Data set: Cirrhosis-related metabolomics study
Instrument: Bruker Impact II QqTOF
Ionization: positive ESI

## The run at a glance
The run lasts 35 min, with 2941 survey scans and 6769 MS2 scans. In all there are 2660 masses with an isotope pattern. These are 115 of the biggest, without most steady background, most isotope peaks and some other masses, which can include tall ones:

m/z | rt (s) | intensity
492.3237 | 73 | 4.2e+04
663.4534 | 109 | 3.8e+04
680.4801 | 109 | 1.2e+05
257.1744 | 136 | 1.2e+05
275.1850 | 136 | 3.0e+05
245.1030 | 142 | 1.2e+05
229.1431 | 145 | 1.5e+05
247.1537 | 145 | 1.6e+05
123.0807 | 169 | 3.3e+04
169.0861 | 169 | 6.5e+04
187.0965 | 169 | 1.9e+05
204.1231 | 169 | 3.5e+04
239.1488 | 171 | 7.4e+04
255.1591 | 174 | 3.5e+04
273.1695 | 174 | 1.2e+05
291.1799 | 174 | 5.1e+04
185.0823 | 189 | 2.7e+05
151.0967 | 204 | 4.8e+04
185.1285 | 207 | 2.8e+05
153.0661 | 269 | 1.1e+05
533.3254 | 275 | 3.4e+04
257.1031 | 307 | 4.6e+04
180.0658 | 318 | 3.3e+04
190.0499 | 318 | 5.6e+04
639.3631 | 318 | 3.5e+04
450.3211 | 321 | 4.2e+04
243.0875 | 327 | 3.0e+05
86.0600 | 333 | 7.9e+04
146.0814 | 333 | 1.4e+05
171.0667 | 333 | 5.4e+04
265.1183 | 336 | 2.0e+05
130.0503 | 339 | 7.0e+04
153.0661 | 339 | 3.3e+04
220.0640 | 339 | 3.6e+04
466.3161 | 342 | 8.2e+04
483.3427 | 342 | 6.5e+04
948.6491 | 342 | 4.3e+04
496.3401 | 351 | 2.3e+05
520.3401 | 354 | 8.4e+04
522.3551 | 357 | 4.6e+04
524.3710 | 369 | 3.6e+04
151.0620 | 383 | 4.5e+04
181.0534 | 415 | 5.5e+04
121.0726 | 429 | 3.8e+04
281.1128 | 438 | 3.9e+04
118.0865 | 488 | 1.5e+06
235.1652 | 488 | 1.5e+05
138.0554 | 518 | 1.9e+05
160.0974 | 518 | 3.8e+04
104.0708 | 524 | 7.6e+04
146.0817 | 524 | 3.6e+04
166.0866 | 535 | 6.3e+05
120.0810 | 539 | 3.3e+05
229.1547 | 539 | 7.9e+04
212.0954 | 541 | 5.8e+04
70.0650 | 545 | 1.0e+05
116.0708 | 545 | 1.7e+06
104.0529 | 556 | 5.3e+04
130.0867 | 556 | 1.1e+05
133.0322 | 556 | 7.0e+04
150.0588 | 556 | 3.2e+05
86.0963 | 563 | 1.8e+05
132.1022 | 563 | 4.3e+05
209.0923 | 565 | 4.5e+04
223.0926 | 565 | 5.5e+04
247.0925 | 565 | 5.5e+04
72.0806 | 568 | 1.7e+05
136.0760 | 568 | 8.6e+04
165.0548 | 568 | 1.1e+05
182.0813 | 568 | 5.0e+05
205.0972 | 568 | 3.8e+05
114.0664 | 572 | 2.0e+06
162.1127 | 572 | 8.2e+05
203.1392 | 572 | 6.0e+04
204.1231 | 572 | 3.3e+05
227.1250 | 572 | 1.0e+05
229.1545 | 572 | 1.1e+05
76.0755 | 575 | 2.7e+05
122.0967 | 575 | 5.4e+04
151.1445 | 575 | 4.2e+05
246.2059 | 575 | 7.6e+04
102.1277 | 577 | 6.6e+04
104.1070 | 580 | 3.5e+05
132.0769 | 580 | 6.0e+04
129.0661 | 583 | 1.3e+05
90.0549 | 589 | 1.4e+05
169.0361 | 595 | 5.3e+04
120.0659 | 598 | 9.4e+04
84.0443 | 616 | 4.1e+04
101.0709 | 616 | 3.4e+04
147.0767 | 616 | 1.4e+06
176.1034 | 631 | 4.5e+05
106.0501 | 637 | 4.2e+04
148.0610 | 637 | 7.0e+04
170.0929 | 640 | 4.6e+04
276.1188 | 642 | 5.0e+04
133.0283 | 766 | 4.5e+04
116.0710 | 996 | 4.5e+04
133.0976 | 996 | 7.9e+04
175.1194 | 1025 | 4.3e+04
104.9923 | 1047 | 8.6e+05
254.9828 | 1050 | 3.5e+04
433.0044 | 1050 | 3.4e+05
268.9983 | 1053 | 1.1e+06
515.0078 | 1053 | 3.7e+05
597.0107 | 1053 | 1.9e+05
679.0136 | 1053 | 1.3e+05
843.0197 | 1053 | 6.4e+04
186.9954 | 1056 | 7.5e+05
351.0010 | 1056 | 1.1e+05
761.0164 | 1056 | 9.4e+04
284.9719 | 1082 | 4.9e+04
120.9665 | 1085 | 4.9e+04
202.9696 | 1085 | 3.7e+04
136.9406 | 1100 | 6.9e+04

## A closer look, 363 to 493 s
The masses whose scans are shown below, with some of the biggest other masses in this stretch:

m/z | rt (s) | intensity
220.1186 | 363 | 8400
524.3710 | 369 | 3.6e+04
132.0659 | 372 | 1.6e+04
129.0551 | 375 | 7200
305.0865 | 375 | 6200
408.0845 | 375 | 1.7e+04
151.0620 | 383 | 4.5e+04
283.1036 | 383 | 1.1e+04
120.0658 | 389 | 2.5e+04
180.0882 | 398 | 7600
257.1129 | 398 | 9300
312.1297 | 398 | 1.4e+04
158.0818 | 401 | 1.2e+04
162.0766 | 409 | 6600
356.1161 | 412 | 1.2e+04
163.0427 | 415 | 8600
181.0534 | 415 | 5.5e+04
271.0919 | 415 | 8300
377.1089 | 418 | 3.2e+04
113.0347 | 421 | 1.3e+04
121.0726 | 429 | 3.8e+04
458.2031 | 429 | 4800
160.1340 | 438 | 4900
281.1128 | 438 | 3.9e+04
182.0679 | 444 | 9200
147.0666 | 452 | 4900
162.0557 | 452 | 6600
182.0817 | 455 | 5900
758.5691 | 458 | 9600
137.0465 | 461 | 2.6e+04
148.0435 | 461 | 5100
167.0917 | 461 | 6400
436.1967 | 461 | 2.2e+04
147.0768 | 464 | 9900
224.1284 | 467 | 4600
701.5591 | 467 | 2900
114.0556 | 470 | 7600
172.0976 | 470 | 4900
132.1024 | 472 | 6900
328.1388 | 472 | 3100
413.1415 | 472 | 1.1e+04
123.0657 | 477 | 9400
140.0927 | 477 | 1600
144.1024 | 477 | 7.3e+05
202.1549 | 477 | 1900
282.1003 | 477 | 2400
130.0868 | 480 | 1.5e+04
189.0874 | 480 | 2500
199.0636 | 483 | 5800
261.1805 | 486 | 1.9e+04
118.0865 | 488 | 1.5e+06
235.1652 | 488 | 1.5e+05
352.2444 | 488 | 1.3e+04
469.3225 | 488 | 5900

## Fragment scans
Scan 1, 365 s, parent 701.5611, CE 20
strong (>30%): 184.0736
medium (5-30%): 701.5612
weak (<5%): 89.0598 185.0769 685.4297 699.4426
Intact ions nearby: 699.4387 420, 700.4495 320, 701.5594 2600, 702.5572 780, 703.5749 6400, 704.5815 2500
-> [M+H]+ of SM 34:2;O2, C39H77N2O6P (rule-based lipid annotation).
Peak formulas, by exact mass: 184.0736 C5H15NO4P+; 701.5612 precursor

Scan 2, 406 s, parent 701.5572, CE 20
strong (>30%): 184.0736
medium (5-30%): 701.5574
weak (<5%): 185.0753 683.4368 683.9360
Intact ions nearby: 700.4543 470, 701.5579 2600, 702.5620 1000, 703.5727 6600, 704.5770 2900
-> Likely the lipid SM 34:2;O2 (C39H77N2O6P, [M+H]+). Estimated probability 0.82.
Peak formulas, by exact mass: 184.0736 C5H15NO4P+; 701.5574 precursor

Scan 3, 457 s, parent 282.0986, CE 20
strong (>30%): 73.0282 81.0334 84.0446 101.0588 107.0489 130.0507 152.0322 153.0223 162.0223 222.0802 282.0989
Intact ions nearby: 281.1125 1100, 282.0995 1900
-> Ion formula probably C10H20NO6S+. Another ion of the same compound would help confirm this. Estimated probability 0.67.
Peak formulas, by exact mass: 73.0282 C3H5O2+; 81.0334 C5H5O+; 84.0446 C4H6NO+; 101.0588 C5H9O2+; 107.0489 C7H7O+; 130.0507 C5H8NO3+; 153.0223 C4H9O4S+; 162.0223 C5H8NO3S+; 222.0802 C8H16NO4S+ loss of C2H4O2; 282.0989 precursor

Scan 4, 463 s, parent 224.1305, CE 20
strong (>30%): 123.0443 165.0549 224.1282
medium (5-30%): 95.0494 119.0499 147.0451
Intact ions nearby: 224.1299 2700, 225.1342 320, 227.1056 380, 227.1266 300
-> [M]+ of C12H18NO3, probably tyrosine betaine, C[N+](C)(C)C(Cc1ccc(O)cc1)C(=O)O. Estimated probability 0.72.
Candidates for C12H18NO3 [M]+, with the chance of each: tyrosine betaine, C[N+](C)(C)C(Cc1ccc(O)cc1)C(=O)O, p=72%; none of these, p=28%
Peak formulas, by exact mass: 95.0494 C6H7O+; 119.0499 C8H7O+; 123.0443 C7H7O2+; 147.0451 C9H7O2+; 165.0549 C9H9O3+ loss of C3H9N; 224.1282 precursor

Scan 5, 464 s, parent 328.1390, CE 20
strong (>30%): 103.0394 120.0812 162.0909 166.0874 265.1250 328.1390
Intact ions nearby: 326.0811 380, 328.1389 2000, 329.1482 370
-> Ion formula probably C15H22NO7+. Estimated probability 0.63.
Candidates for C15H21NO7 [M+H]+, with the chance of each: O=CC(NC(Cc1ccccc1)C(=O)O)C(O)C(O)C(O)CO, p=17%; none of these, p=83%
Peak formulas, by exact mass: 103.0394 C4H7O3+; 120.0812 C8H10N+; 162.0909 C10H12NO+; 166.0874 C9H12NO2+; 328.1390 precursor

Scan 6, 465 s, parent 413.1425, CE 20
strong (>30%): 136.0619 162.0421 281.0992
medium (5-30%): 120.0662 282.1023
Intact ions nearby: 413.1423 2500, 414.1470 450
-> Putatively N6-Threonylcarbamoyladenosine (C15H20N6O8, [M+H]+): CC(O)C(NC(=O)Nc1ncnc2c1ncn2C1OC(CO)C(O)C1O)C(=O)O.
Peak formulas, by exact mass: 120.0662 C4H10NO3+; 162.0421 C6H4N5O+; 281.0992 C10H13N6O4+

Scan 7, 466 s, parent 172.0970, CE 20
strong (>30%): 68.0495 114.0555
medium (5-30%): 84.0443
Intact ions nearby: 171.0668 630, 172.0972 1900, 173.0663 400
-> Likely formula C8H13NO3 ([M+H]+, ion C8H14NO3+). Estimated probability 0.97.
Candidates for C8H13NO3 [M+H]+, with the chance of each: CC(=O)CC1CCC(C(=O)O)N1 (in silico), p=18%; none of these, p=82%
Peak formulas, by exact mass: 68.0495 C4H6N+; 84.0443 C4H6NO+ loss of C4H8O2; 114.0555 C5H8NO2+ loss of C3H6O

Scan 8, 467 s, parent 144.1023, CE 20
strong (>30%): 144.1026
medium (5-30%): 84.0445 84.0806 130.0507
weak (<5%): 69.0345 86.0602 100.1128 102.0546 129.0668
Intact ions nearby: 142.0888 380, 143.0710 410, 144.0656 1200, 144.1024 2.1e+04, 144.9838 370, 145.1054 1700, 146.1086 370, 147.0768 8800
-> Composition C7H14NO2+; not identified further. Estimated probability 1.00.
Peak formulas, by exact mass: 69.0345 C4H5O+ loss of C3H9NO; 84.0445 C4H6NO+ loss of C3H8O; 84.0806 C5H10N+ loss of C2H4O2; 86.0602 C4H8NO+ loss of C3H6O; 100.1128 C6H14N+ loss of CO2; 102.0546 C4H8NO2+ loss of C3H6; 144.1026 precursor

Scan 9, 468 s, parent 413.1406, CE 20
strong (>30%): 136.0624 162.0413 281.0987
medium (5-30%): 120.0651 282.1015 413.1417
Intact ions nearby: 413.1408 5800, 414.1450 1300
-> N6-Threonylcarbamoyladenosine, C15H20N6O8, [M+H]+, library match (level 2). SMILES CC(O)C(NC(=O)Nc1ncnc2c1ncn2C1OC(CO)C(O)C1O)C(=O)O.
Peak formulas, by exact mass: 120.0651 C4H10NO3+; 413.1417 precursor

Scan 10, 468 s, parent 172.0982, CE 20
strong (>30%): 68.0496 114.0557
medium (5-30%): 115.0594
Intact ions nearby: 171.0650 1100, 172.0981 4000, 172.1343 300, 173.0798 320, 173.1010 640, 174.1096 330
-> Likely formula C8H13NO3 ([M+H]+, ion C8H14NO3+). A better scan would help confirm this. Estimated probability 0.78.
Candidates for C8H13NO3 [M+H]+, with the chance of each: CC(=O)CC1CCC(C(=O)O)N1 (in silico), p=20%; none of these, p=80%
Peak formulas, by exact mass: 68.0496 C4H6N+; 114.0557 C5H8NO2+ loss of C3H6O

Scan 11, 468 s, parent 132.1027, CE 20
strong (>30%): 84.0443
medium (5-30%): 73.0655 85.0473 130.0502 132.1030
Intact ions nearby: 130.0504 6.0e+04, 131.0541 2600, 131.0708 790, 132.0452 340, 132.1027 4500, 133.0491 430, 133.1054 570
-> Composition C6H14NO2+; not identified further. Estimated probability 0.93.
Candidates for C6H13NO2 [M+H]+, with the chance of each: Leucine, CC(C)CC(N)C(=O)O, p=13%; Aminocaproic acid, NCCCCCC(=O)O, p=6%; Isoleucine, CCC(C)C(N)C(=O)O, p=5%; none of these, p=76%
Peak formulas, by exact mass: 73.0655 C4H9O+ loss of C2H5NO; 84.0443 C4H6NO+; 132.1030 precursor

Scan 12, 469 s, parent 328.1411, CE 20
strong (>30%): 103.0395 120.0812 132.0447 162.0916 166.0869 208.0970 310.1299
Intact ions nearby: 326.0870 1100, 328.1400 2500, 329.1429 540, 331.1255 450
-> Likely formula C15H21NO7 ([M+H]+, ion C15H22NO7+). A better scan would help confirm this. Estimated probability 0.92.
Candidates for C15H21NO7 [M+H]+, with the chance of each: O=C(O)C(Cc1ccccc1)NC1OC(CO)C(O)C(O)C1O (in silico), p=18%; none of these, p=82%
Peak formulas, by exact mass: 103.0395 C4H7O3+; 120.0812 C8H10N+; 132.0447 C8H6NO+; 162.0916 C10H12NO+; 166.0869 C9H12NO2+; 208.0970 C11H14NO3+; 310.1299 C15H20NO6+ loss of H2O

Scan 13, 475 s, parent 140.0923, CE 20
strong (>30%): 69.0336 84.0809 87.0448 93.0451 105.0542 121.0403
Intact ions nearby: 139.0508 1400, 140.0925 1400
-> Ion formula probably C4H14NO4+. Much of the strong signal is not assigned to this ion.

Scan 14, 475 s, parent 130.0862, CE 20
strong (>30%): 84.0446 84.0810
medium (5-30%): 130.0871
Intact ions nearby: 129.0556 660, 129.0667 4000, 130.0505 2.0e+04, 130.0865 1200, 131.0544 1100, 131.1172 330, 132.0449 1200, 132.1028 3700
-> Composition C6H12NO2+; not identified further. A better scan would help confirm this. Estimated probability 0.98. The spectrum may be mixed.
Candidates for C6H11NO2 [M+H]+, with the chance of each: cycloleucine, NC1(C(=O)O)CCCC1, p=10%; Isonipecotic acid, O=C(O)C1CCNCC1, p=5%; Pipecolic acid, O=C(O)C1CCCCN1, p=3%; none of these, p=82%
Peak formulas, by exact mass: 84.0446 C4H6NO+ loss of C2H6O; 84.0810 C5H10N+ loss of CH2O2; 130.0871 precursor

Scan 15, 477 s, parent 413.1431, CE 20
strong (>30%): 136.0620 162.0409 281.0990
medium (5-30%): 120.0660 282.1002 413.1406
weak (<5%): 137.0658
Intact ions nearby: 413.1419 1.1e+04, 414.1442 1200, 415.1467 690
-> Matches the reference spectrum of N6-Threonylcarbamoyladenosine. Formula C15H20N6O8, ion [M+H]+, structure CC(O)C(NC(=O)Nc1ncnc2c1ncn2C1OC(CO)C(O)C1O)C(=O)O. No standard was run, so an isomer is possible.
Peak formulas, by exact mass: 120.0660 C4H10NO3+; 413.1406 precursor

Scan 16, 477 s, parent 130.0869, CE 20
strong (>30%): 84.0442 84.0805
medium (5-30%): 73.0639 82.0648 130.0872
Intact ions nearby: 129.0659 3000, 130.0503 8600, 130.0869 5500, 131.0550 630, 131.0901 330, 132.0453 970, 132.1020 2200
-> Likely formula C6H11NO2 ([M+H]+, ion C6H12NO2+). Estimated probability 0.73. The spectrum may be mixed.
Candidates for C6H11NO2 [M+H]+, with the chance of each: cycloleucine, NC1(C(=O)O)CCCC1, p=11%; Isonipecotic acid, O=C(O)C1CCNCC1, p=5%; Pipecolic acid, O=C(O)C1CCCCN1, p=3%; none of these, p=81%
Peak formulas, by exact mass: 73.0639 C4H9O+ loss of C2H3NO; 82.0648 C5H8N+ loss of CH4O2; 84.0442 C4H6NO+ loss of C2H6O; 84.0805 C5H10N+ loss of CH2O2; 130.0872 precursor

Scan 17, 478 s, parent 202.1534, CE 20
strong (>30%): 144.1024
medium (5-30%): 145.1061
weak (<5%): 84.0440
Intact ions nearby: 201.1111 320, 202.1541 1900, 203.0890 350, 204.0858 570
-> Composition C9H20N3O2+; not identified further. Estimated probability 0.91.
Peak formulas, by exact mass: 144.1024 C7H14NO2+ loss of C2H6N2

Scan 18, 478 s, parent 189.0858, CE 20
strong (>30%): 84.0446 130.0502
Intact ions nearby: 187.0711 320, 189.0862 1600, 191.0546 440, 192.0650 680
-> [M+H]+ of C7H12N2O4; best candidate, uncertain: Aceglutamide, CC(=O)NC(CCC(N)=O)C(=O)O. Estimated probability 0.68.
Candidates for C7H12N2O4 [M+H]+, with the chance of each: Aceglutamide, CC(=O)NC(CCC(N)=O)C(=O)O, p=68%; none of these, p=32%
Peak formulas, by exact mass: 84.0446 C4H6NO+; 130.0502 C5H8NO3+ loss of C2H5NO

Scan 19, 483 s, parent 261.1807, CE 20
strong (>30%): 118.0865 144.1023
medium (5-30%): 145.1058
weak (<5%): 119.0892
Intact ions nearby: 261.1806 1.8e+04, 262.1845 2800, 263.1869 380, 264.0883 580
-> Composition C12H25N2O4+; not identified further. Estimated probability 0.95.
Peak formulas, by exact mass: 118.0865 C5H12NO2+; 144.1023 C7H14NO2+

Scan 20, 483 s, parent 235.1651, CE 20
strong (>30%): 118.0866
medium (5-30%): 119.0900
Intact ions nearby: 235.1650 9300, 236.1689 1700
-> Composition C10H23N2O4+; not identified further. Estimated probability 0.97.
Peak formulas, by exact mass: 118.0866 C5H12NO2+

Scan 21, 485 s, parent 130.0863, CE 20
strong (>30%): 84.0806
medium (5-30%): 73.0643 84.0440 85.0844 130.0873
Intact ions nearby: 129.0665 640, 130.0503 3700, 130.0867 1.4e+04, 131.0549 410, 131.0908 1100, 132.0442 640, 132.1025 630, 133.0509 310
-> [M+H]+ of C6H11NO2; best candidate, uncertain: Pipecolic acid, O=C(O)C1CCCCN1. Estimated probability 0.69. Likely class: Carboxylic acids and derivatives.
Candidates for C6H11NO2 [M+H]+, with the chance of each: Pipecolic acid, O=C(O)C1CCCCN1, p=69%; none of these, p=31%
Peak formulas, by exact mass: 73.0643 C4H9O+ loss of C2H3NO; 84.0440 C4H6NO+ loss of C2H6O; 84.0806 C5H10N+ loss of CH2O2; 130.0873 precursor

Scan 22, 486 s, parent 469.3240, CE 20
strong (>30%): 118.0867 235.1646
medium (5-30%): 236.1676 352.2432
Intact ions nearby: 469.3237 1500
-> Ion formula probably C20H45N4O8+. Estimated probability 0.65.
Peak formulas, by exact mass: 118.0867 C5H12NO2+; 235.1646 C10H23N2O4+; 352.2432 C15H34N3O6+

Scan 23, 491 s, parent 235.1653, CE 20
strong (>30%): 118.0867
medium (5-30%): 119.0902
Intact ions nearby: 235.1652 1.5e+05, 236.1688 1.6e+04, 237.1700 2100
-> Composition C10H23N2O4+; not identified further. Estimated probability 0.97.
Peak formulas, by exact mass: 118.0867 C5H12NO2+

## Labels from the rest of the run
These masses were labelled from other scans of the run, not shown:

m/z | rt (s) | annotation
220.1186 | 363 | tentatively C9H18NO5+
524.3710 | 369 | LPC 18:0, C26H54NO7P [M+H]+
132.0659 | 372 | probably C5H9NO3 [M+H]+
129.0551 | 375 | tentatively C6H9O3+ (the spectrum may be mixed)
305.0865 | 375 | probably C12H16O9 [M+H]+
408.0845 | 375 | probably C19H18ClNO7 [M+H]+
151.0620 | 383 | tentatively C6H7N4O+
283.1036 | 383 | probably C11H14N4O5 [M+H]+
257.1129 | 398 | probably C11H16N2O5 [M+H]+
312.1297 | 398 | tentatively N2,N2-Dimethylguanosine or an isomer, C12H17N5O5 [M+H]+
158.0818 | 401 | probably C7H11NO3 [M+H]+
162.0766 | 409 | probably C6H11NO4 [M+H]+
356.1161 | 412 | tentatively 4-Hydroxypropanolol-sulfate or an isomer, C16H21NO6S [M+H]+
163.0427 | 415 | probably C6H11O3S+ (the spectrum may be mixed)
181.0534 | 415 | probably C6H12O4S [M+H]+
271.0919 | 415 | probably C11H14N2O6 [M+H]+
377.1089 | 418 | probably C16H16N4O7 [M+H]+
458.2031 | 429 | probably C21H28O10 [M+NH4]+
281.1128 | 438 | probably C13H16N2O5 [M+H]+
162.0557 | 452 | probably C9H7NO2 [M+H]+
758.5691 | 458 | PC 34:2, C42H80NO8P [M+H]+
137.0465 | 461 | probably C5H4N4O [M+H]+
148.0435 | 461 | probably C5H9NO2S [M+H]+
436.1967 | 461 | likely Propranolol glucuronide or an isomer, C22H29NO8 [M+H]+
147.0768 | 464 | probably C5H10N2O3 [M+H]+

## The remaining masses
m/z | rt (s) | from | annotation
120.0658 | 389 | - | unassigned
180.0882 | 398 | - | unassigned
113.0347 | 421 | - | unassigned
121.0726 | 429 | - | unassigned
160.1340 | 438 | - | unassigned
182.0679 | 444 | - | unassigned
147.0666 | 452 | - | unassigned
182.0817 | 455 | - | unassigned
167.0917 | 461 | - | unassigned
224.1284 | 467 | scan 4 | likely tyrosine betaine, C12H18NO3 [M]+
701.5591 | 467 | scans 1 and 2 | SM 34:2;O2, C39H77N2O6P [M+H]+
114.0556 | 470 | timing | probably an in-source fragment of the molecule that gives 172.0976 (C8H13NO3)
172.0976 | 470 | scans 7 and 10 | probably C8H13NO3 [M+H]+
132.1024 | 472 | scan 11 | C6H14NO2+
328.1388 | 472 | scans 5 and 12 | probably C15H21NO7 [M+H]+
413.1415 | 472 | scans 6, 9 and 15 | putatively N6-Threonylcarbamoyladenosine, C15H20N6O8 [M+H]+
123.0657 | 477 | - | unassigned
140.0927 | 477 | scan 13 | tentatively C4H14NO4+ (the spectrum may be mixed)
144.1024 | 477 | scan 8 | C7H14NO2+
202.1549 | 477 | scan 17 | C9H20N3O2+
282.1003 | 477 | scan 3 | tentatively C10H20NO6S+
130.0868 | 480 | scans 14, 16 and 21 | tentatively Pipecolic acid, C6H11NO2 [M+H]+
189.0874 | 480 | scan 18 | tentatively Aceglutamide, C7H12N2O4 [M+H]+
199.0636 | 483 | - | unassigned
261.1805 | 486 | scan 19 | C12H25N2O4+
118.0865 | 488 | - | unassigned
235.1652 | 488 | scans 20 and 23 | C10H23N2O4+
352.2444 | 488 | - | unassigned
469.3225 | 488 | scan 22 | tentatively C20H45N4O8+

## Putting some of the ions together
- At 470 s, 2 masses probably come from one molecule, C8H13NO3: 172.0976 [M+H]+ and 114.0556 fragment.